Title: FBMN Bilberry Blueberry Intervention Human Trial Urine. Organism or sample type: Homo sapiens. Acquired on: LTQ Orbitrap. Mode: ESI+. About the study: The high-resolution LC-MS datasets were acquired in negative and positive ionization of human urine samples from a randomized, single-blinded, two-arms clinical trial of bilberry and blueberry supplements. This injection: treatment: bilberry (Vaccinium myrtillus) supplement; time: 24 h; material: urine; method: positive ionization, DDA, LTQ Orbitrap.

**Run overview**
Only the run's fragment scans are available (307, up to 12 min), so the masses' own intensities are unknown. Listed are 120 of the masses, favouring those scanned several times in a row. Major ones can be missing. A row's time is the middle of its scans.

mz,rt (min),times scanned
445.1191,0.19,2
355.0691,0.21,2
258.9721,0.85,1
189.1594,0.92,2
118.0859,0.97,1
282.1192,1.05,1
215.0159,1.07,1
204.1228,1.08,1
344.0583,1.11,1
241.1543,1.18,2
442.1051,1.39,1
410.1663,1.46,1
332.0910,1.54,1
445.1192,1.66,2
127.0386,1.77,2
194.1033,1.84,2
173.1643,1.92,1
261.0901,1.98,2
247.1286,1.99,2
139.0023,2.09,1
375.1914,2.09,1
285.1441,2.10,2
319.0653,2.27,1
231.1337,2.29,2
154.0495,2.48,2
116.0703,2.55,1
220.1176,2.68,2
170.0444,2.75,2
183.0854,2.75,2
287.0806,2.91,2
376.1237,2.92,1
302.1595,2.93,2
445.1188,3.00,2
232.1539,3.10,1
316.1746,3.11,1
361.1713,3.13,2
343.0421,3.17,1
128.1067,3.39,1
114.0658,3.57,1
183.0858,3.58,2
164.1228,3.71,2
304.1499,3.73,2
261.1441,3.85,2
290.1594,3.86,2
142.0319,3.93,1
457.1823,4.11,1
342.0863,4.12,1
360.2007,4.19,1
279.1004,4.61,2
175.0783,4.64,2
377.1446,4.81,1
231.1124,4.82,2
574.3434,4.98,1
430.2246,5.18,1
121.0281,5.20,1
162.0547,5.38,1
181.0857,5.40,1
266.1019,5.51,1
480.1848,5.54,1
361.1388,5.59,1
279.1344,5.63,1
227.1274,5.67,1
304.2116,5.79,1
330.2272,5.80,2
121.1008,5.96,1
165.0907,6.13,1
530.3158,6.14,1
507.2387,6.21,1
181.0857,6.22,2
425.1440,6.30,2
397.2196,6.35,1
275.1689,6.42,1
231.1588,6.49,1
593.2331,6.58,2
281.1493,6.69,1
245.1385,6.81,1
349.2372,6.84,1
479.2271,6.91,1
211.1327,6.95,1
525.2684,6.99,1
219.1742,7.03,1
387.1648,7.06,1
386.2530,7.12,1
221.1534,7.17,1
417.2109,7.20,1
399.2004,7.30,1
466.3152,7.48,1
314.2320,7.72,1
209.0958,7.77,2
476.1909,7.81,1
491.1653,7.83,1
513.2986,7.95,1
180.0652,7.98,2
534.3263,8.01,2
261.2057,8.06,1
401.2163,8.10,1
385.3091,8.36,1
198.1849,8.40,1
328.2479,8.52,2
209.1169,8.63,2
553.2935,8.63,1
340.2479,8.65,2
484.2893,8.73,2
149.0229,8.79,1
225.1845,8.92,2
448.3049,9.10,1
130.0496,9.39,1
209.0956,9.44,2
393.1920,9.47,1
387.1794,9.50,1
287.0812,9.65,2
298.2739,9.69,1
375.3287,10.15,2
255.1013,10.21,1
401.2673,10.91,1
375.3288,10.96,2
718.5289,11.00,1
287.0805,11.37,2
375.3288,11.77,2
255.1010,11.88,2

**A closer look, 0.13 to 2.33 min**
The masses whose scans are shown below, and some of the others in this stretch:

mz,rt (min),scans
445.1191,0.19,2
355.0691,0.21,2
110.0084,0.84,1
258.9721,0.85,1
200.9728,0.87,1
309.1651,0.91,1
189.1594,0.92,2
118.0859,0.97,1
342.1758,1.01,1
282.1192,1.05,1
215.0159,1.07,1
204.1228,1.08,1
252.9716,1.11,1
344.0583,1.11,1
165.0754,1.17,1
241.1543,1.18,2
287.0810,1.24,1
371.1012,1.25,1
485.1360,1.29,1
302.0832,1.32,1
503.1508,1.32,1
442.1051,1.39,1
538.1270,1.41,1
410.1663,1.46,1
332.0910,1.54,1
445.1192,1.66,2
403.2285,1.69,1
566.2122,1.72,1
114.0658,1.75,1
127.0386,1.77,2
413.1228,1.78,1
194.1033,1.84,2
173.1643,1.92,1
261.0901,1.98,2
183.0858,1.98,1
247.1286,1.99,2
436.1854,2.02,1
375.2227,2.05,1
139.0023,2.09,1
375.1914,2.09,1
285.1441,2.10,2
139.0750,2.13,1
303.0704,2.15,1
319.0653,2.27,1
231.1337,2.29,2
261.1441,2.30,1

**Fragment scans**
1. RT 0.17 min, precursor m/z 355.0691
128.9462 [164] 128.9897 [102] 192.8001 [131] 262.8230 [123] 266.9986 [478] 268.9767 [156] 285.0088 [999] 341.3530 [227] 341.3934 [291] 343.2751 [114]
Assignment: Reads as siloxane background ion. A better scan would help confirm this.

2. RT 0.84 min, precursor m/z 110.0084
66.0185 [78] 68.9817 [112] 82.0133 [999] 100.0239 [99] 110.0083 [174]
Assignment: Probably not a sample metabolite as such: magnesium adduct ion, MgC3H4NO2+.

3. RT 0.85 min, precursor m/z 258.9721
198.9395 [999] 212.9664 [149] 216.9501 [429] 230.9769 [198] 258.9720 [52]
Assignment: Reads as inorganic or metal-containing ion.

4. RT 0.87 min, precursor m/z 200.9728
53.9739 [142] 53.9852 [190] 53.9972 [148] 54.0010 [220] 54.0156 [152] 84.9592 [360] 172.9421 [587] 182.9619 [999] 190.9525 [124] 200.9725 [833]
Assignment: Reads as inorganic or metal-containing ion. A better scan would help confirm this.

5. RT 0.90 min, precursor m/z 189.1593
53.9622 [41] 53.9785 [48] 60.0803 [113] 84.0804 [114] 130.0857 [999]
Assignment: Composition C9H21N2O2+; not identified further. Class: Carboxylic acids and derivatives.
Annotated peaks:
60.0803 C3H10N+
84.0804 C5H10N+
130.0857 C6H12NO2+
Structure candidates for C9H20N2O2 [M]+, most likely first:
0.42 Nepsilon,nepsilon,nepsilon-trimethyllysine, C[N+](C)(C)CCCCC(N)C(=O)[O-]
0.58 something else

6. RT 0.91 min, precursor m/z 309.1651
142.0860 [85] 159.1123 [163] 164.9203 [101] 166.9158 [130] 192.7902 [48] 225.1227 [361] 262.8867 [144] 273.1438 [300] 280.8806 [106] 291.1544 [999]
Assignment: Tentatively fructosyl-lysine, NC(CCCCNCC(=O)C(O)C(O)C(O)CO)C(=O)O (C12H24N2O7, [M+H]+). A better scan would help confirm this.
Annotated peaks:
142.0860 C7H12NO2+
159.1123 C7H15N2O2+
225.1227 C11H17N2O3+
273.1438 C12H21N2O5+
291.1544 C12H23N2O6+
Structure candidates for C12H24N2O7 [M+H]+, most likely first:
0.53 fructosyl-lysine, NC(CCCCNCC(=O)C(O)C(O)C(O)CO)C(=O)O
0.03 NC(CCCCNC(C=O)C(O)C(O)C(O)CO)C(=O)O
0.03 NCCCCC(NCC1(O)OCC(O)C(O)C1O)C(=O)O
0.41 something else

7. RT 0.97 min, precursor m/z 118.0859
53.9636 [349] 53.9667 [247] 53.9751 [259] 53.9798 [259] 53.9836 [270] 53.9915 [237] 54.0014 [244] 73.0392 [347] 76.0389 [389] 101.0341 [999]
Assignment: Ion formula probably C5H12NO2+. Some main peaks are unassigned, so the spectrum may be mixed.

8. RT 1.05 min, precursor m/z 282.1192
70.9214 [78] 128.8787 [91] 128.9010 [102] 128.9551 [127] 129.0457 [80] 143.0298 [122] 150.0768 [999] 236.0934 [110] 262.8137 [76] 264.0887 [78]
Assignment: Ion formula probably C11H16N5O4+.
Annotated peaks:
150.0768 C6H8N5+

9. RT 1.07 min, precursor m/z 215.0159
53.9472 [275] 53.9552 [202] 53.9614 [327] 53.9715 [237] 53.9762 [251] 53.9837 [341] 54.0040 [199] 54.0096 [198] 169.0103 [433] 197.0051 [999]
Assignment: Tentatively Citric acid, O=C(O)CC(O)(CC(=O)O)C(=O)O (C6H8O7, [M+Na]+). Some main peaks are unassigned, so the spectrum may be mixed.

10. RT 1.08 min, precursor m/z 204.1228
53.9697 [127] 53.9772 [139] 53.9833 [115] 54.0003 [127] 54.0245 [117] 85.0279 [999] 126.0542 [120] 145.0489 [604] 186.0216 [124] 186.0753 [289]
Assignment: Composition C9H18NO4+; not identified further.
Annotated peaks:
85.0279 C4H5O2+
126.0542 C6H8NO2+
145.0489 C6H9O4+

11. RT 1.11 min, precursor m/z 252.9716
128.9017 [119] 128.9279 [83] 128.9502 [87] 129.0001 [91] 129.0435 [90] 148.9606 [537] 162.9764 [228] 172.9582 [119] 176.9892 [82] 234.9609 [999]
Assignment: Reads as inorganic or metal-containing ion.

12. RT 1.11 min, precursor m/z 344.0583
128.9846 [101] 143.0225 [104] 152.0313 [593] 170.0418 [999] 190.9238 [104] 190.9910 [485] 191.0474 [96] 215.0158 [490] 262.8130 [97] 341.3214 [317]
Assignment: Ion formula probably C11H15NNaO10+. Class: Carboxylic acids and derivatives.
Annotated peaks:
152.0313 C5H7NNaO3+
170.0418 C5H9NNaO4+
215.0158 C6H8NaO7+

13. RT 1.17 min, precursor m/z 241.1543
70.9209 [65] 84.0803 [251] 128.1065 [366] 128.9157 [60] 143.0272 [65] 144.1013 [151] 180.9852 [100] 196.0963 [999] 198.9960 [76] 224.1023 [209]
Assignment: Composition C12H21N2O3+; not identified further. A better scan would help confirm this.
Annotated peaks:
84.0803 C5H10N+
128.1065 C7H14NO+
144.1013 C7H14NO2+
196.0963 C10H14NO3+

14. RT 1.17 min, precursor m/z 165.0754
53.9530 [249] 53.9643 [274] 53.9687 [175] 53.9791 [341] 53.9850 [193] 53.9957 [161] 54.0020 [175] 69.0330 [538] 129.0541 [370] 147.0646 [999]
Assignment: Composition C6H13O5+; not identified further. Some main peaks are unassigned, so the spectrum may be mixed.

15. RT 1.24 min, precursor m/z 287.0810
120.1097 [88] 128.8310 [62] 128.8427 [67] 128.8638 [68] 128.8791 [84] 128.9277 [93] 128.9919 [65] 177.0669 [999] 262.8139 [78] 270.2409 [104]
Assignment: Ion formula probably C9H21O6P2+. A better scan would help confirm this.
Annotated peaks:
177.0669 C7H14O3P+
Structure candidates for C9H20O6P2 [M+H]+, most likely first:
0.29 CCC1(COP(C)(=O)OC)COP(C)(=O)OC1
0.71 something else

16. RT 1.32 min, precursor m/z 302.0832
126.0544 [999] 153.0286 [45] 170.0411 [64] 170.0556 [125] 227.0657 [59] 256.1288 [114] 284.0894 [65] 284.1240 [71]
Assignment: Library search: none. Formula candidates: C8H20N3O5S2+, score 0.16.

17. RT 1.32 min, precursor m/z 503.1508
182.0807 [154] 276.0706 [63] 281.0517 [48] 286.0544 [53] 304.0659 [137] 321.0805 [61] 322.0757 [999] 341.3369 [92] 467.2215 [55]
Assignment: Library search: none. Formula candidates: C20H27N2O13+, score 0.23.

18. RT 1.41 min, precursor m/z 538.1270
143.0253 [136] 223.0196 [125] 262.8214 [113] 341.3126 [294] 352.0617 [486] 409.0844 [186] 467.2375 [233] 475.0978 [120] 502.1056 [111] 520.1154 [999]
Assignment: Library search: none. Formula: undetermined. Losses from the precursor: H2O to 520.1154, 2 H2O to 502.1056, C5H7NO3 to 409.0844.

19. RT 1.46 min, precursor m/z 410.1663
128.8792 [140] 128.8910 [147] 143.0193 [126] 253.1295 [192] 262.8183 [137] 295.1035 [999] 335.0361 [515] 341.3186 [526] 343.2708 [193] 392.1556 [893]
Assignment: Tentatively Queuosine, N=c1nc(O)c2c(CNC3C=CC(O)C3O)cn(C3OC(CO)C(O)C3O)c2[nH]1 (C17H23N5O7, [M+H]+). Some main peaks are unassigned, so the spectrum may be mixed.

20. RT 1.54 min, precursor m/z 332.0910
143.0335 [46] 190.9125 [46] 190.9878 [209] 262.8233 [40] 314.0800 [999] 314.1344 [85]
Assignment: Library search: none. Formula candidates: C20H14NO4+, score 0.51; C12H18N3O6S+, score 0.44. If C20H14NO4+: fragment formulas: 314.0800 C20H12NO3+, 143.0335 C6H7O4+. Losses from the precursor: H2O to 314.0800.

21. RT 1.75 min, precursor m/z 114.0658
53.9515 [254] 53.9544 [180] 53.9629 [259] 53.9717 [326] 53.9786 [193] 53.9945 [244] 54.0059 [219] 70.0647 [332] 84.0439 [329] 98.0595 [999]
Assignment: Composition C4H8N3O+; not identified further. A better scan would help confirm this. Some main peaks are unassigned, so the spectrum may be mixed.

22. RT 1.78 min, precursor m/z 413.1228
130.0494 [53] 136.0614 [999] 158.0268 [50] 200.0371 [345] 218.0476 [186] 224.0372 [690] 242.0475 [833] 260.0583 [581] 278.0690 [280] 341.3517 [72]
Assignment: Likely formula C15H20N6O6S ([M+H]+, ion C15H21N6O6S+). Class: 5'-deoxyribonucleosides.
Annotated peaks:
130.0494 C5H8NO3+
136.0614 C5H6N5+
158.0268 C6H8NO2S+
200.0371 C8H10NO3S+
218.0476 C8H12NO4S+
224.0372 C10H10NO3S+
242.0475 C10H12NO4S+
260.0583 C10H14NO5S+
Structure candidates for C15H20N6O6S [M+H]+, most likely first:
0.19 CC(=O)NC(CSCC1OC(n2cnc3c(N)ncnc32)C(O)C1O)C(=O)O (in silico)
0.81 something else

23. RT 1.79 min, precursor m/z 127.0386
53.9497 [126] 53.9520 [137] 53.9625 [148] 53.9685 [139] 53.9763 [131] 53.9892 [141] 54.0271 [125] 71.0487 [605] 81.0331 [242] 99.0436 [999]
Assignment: Composition C6H7O3+; not identified further.
Annotated peaks:
71.0487 C4H7O+
81.0331 C5H5O+
99.0436 C5H7O2+

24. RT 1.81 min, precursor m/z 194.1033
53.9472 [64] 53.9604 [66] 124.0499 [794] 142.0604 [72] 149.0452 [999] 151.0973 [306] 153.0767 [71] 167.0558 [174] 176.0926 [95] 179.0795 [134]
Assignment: Likely formula C8H11N5O ([M+H]+, ion C8H12N5O+). Class: Imidazopyrimidines.
Annotated peaks:
124.0499 C5H6N3O+
149.0452 C6H5N4O+
151.0973 C7H11N4+
153.0767 C6H9N4O+
176.0926 C8H10N5+
179.0795 C7H9N5O+•

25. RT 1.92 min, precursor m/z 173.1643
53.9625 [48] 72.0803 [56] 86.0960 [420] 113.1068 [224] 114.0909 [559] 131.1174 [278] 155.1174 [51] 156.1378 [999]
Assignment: Likely formula C9H20N2O ([M+H]+, ion C9H21N2O+). Class: Carboximidic acids and derivatives.
Annotated peaks:
72.0803 C4H10N+
86.0960 C5H12N+
113.1068 C6H13N2+
114.0909 C6H12NO+
131.1174 C6H15N2O+
156.1378 C9H18NO+
Structure candidates for C9H20N2O [M+H]+, most likely first:
0.10 N-(5-aminopentyl)butanamide, CCCC(=O)NCCCCCN (in silico)
0.09 N-(5-aminopentyl)-2-methylpropanamide, CC(C)C(=O)NCCCCCN
0.81 something else

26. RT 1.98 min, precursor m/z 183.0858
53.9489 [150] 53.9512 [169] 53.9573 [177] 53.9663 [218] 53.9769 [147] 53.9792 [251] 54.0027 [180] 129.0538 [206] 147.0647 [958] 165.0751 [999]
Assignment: Composition C6H15O6+; not identified further.
Annotated peaks:
129.0538 C6H9O3+
147.0647 C6H11O4+
165.0751 C6H13O5+

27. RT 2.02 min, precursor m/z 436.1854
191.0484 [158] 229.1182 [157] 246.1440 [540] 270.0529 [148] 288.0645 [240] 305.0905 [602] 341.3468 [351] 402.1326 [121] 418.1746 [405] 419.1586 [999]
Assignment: Likely formula C16H29N5O7S ([M+H]+, ion C16H30N5O7S+). Class: Polypeptides.
Annotated peaks:
229.1182 C10H17N2O4+
246.1440 C10H20N3O4+
288.0645 C10H14N3O5S+
305.0905 C10H17N4O5S+
418.1746 C16H28N5O6S+
419.1586 C16H27N4O7S+
Structure candidates for C16H29N5O7S [M+H]+, most likely first:
0.06 CC(C)CC(NC(=O)C(CC(N)=O)NC(=O)C(CO)NC(=O)C(N)CS)C(=O)O (in silico)
0.04 CCC(C)C(NC(=O)C(CC(N)=O)NC(=O)C(CO)NC(=O)C(N)CS)C(=O)O (in silico)
0.90 something else

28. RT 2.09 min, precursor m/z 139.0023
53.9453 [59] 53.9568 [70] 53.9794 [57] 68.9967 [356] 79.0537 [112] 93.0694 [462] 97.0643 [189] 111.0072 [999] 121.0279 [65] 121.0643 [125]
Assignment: Ion formula probably C6H3O4+. A better scan would help confirm this.
Annotated peaks:
68.9967 C3HO2+
111.0072 C5H3O3+

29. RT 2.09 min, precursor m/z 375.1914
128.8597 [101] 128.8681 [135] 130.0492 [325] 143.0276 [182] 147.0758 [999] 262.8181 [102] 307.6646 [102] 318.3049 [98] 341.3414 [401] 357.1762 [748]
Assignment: Likely formula C20H26N2O5 ([M+H]+, ion C20H27N2O5+).

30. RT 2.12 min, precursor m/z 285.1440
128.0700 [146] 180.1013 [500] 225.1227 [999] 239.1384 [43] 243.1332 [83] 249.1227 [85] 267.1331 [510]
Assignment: Likely formula C13H20N2O5 ([M+H]+, ion C13H21N2O5+). Class: Carboxylic acids and derivatives.
Annotated peaks:
128.0700 C6H10NO2+
180.1013 C10H14NO2+
225.1227 C11H17N2O3+
239.1384 C12H19N2O3+
243.1332 C11H19N2O4+
249.1227 C13H17N2O3+
267.1331 C13H19N2O4+

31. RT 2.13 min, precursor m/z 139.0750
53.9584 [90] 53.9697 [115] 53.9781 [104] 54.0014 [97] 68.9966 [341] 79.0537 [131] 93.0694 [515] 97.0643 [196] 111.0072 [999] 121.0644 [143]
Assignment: Composition C8H11O2+; not identified further.
Annotated peaks:
68.9966 C3HO2+
79.0537 C6H7+
93.0694 C7H9+
97.0643 C6H9O+
121.0644 C8H9O+

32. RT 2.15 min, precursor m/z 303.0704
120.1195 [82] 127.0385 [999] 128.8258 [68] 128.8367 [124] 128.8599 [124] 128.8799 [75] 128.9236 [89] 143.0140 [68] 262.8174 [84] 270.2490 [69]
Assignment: Ion formula probably C12H15O9+. Another ion of the same compound would help confirm this.
Annotated peaks:
127.0385 C6H7O3+

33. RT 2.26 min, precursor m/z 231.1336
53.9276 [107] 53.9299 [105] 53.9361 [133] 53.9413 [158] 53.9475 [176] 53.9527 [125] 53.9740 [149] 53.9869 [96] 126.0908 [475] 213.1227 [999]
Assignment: [M+H]+ of C10H18N2O4; a weak lead is N,N'-Diacetyl-lysine, CC(=O)NCCCCC(NC(C)=O)C(=O)O or something close to it. Class: Carboxylic acids and derivatives.
Annotated peaks:
126.0908 C7H12NO+
213.1227 C10H17N2O3+
Structure candidates for C10H18N2O4 [M+H]+, most likely first:
0.37 N,N'-Diacetyl-lysine, CC(=O)NCCCCC(NC(C)=O)C(=O)O
0.63 something else

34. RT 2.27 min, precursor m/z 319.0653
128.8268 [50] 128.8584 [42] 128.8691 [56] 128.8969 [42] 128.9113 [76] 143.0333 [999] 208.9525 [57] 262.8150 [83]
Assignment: Reads as inorganic or metal-containing ion.

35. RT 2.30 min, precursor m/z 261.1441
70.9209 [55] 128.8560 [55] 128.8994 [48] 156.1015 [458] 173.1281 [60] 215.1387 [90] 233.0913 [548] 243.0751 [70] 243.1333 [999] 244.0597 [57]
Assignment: Likely formula C11H20N2O5 ([M+H]+, ion C11H21N2O5+). A better scan would help confirm this.
Annotated peaks:
156.1015 C8H14NO2+
173.1281 C8H17N2O2+
215.1387 C10H19N2O3+
243.1333 C11H19N2O4+

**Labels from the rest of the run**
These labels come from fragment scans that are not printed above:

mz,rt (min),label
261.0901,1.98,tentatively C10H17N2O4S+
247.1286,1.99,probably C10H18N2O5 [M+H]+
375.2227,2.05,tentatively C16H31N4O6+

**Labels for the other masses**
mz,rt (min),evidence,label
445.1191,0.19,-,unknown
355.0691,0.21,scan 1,probably a siloxane background ion
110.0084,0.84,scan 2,probably a magnesium adduct ion
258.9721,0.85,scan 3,probably an inorganic or metal-containing ion
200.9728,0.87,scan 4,probably an inorganic or metal-containing ion
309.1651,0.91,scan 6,"tentatively fructosyl-lysine, C12H24N2O7 [M+H]+"
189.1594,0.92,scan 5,C9H21N2O2+
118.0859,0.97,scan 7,tentatively C5H12NO2+ (the spectrum may be mixed)
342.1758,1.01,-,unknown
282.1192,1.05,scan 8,tentatively C11H16N5O4+
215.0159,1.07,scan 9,"tentatively Citric acid, C6H8O7 [M+Na]+ (the spectrum may be mixed)"
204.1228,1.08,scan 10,C9H18NO4+
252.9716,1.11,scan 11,probably an inorganic or metal-containing ion
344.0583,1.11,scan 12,tentatively C11H15NNaO10+
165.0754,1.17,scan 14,probably C6H13O5+ (the spectrum may be mixed)
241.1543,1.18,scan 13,probably C12H21N2O3+
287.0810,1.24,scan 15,tentatively C9H21O6P2+
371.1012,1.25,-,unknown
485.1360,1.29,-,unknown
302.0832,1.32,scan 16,unknown
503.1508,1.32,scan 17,unknown
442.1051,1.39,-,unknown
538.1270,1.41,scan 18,unknown
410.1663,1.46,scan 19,"tentatively Queuosine, C17H23N5O7 [M+H]+ (the spectrum may be mixed)"
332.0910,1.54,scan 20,unknown
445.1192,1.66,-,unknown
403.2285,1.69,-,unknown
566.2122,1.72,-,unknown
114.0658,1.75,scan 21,probably C4H8N3O+ (the spectrum may be mixed)
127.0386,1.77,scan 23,C6H7O3+
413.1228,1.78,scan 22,probably C15H20N6O6S [M+H]+
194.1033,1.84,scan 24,probably C8H11N5O [M+H]+
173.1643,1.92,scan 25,probably C9H20N2O [M+H]+
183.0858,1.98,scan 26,C6H15O6+
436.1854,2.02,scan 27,probably C16H29N5O7S [M+H]+
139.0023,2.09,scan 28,tentatively C6H3O4+
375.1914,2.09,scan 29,probably C20H26N2O5 [M+H]+
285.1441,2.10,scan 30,probably C13H20N2O5 [M+H]+
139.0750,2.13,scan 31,C8H11O2+
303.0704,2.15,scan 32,tentatively C12H15O9+
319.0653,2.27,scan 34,probably an inorganic or metal-containing ion
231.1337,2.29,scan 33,"tentatively N,N'-Diacetyl-lysine or an isomer, C10H18N2O4 [M+H]+"
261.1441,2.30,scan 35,probably C11H20N2O5 [M+H]+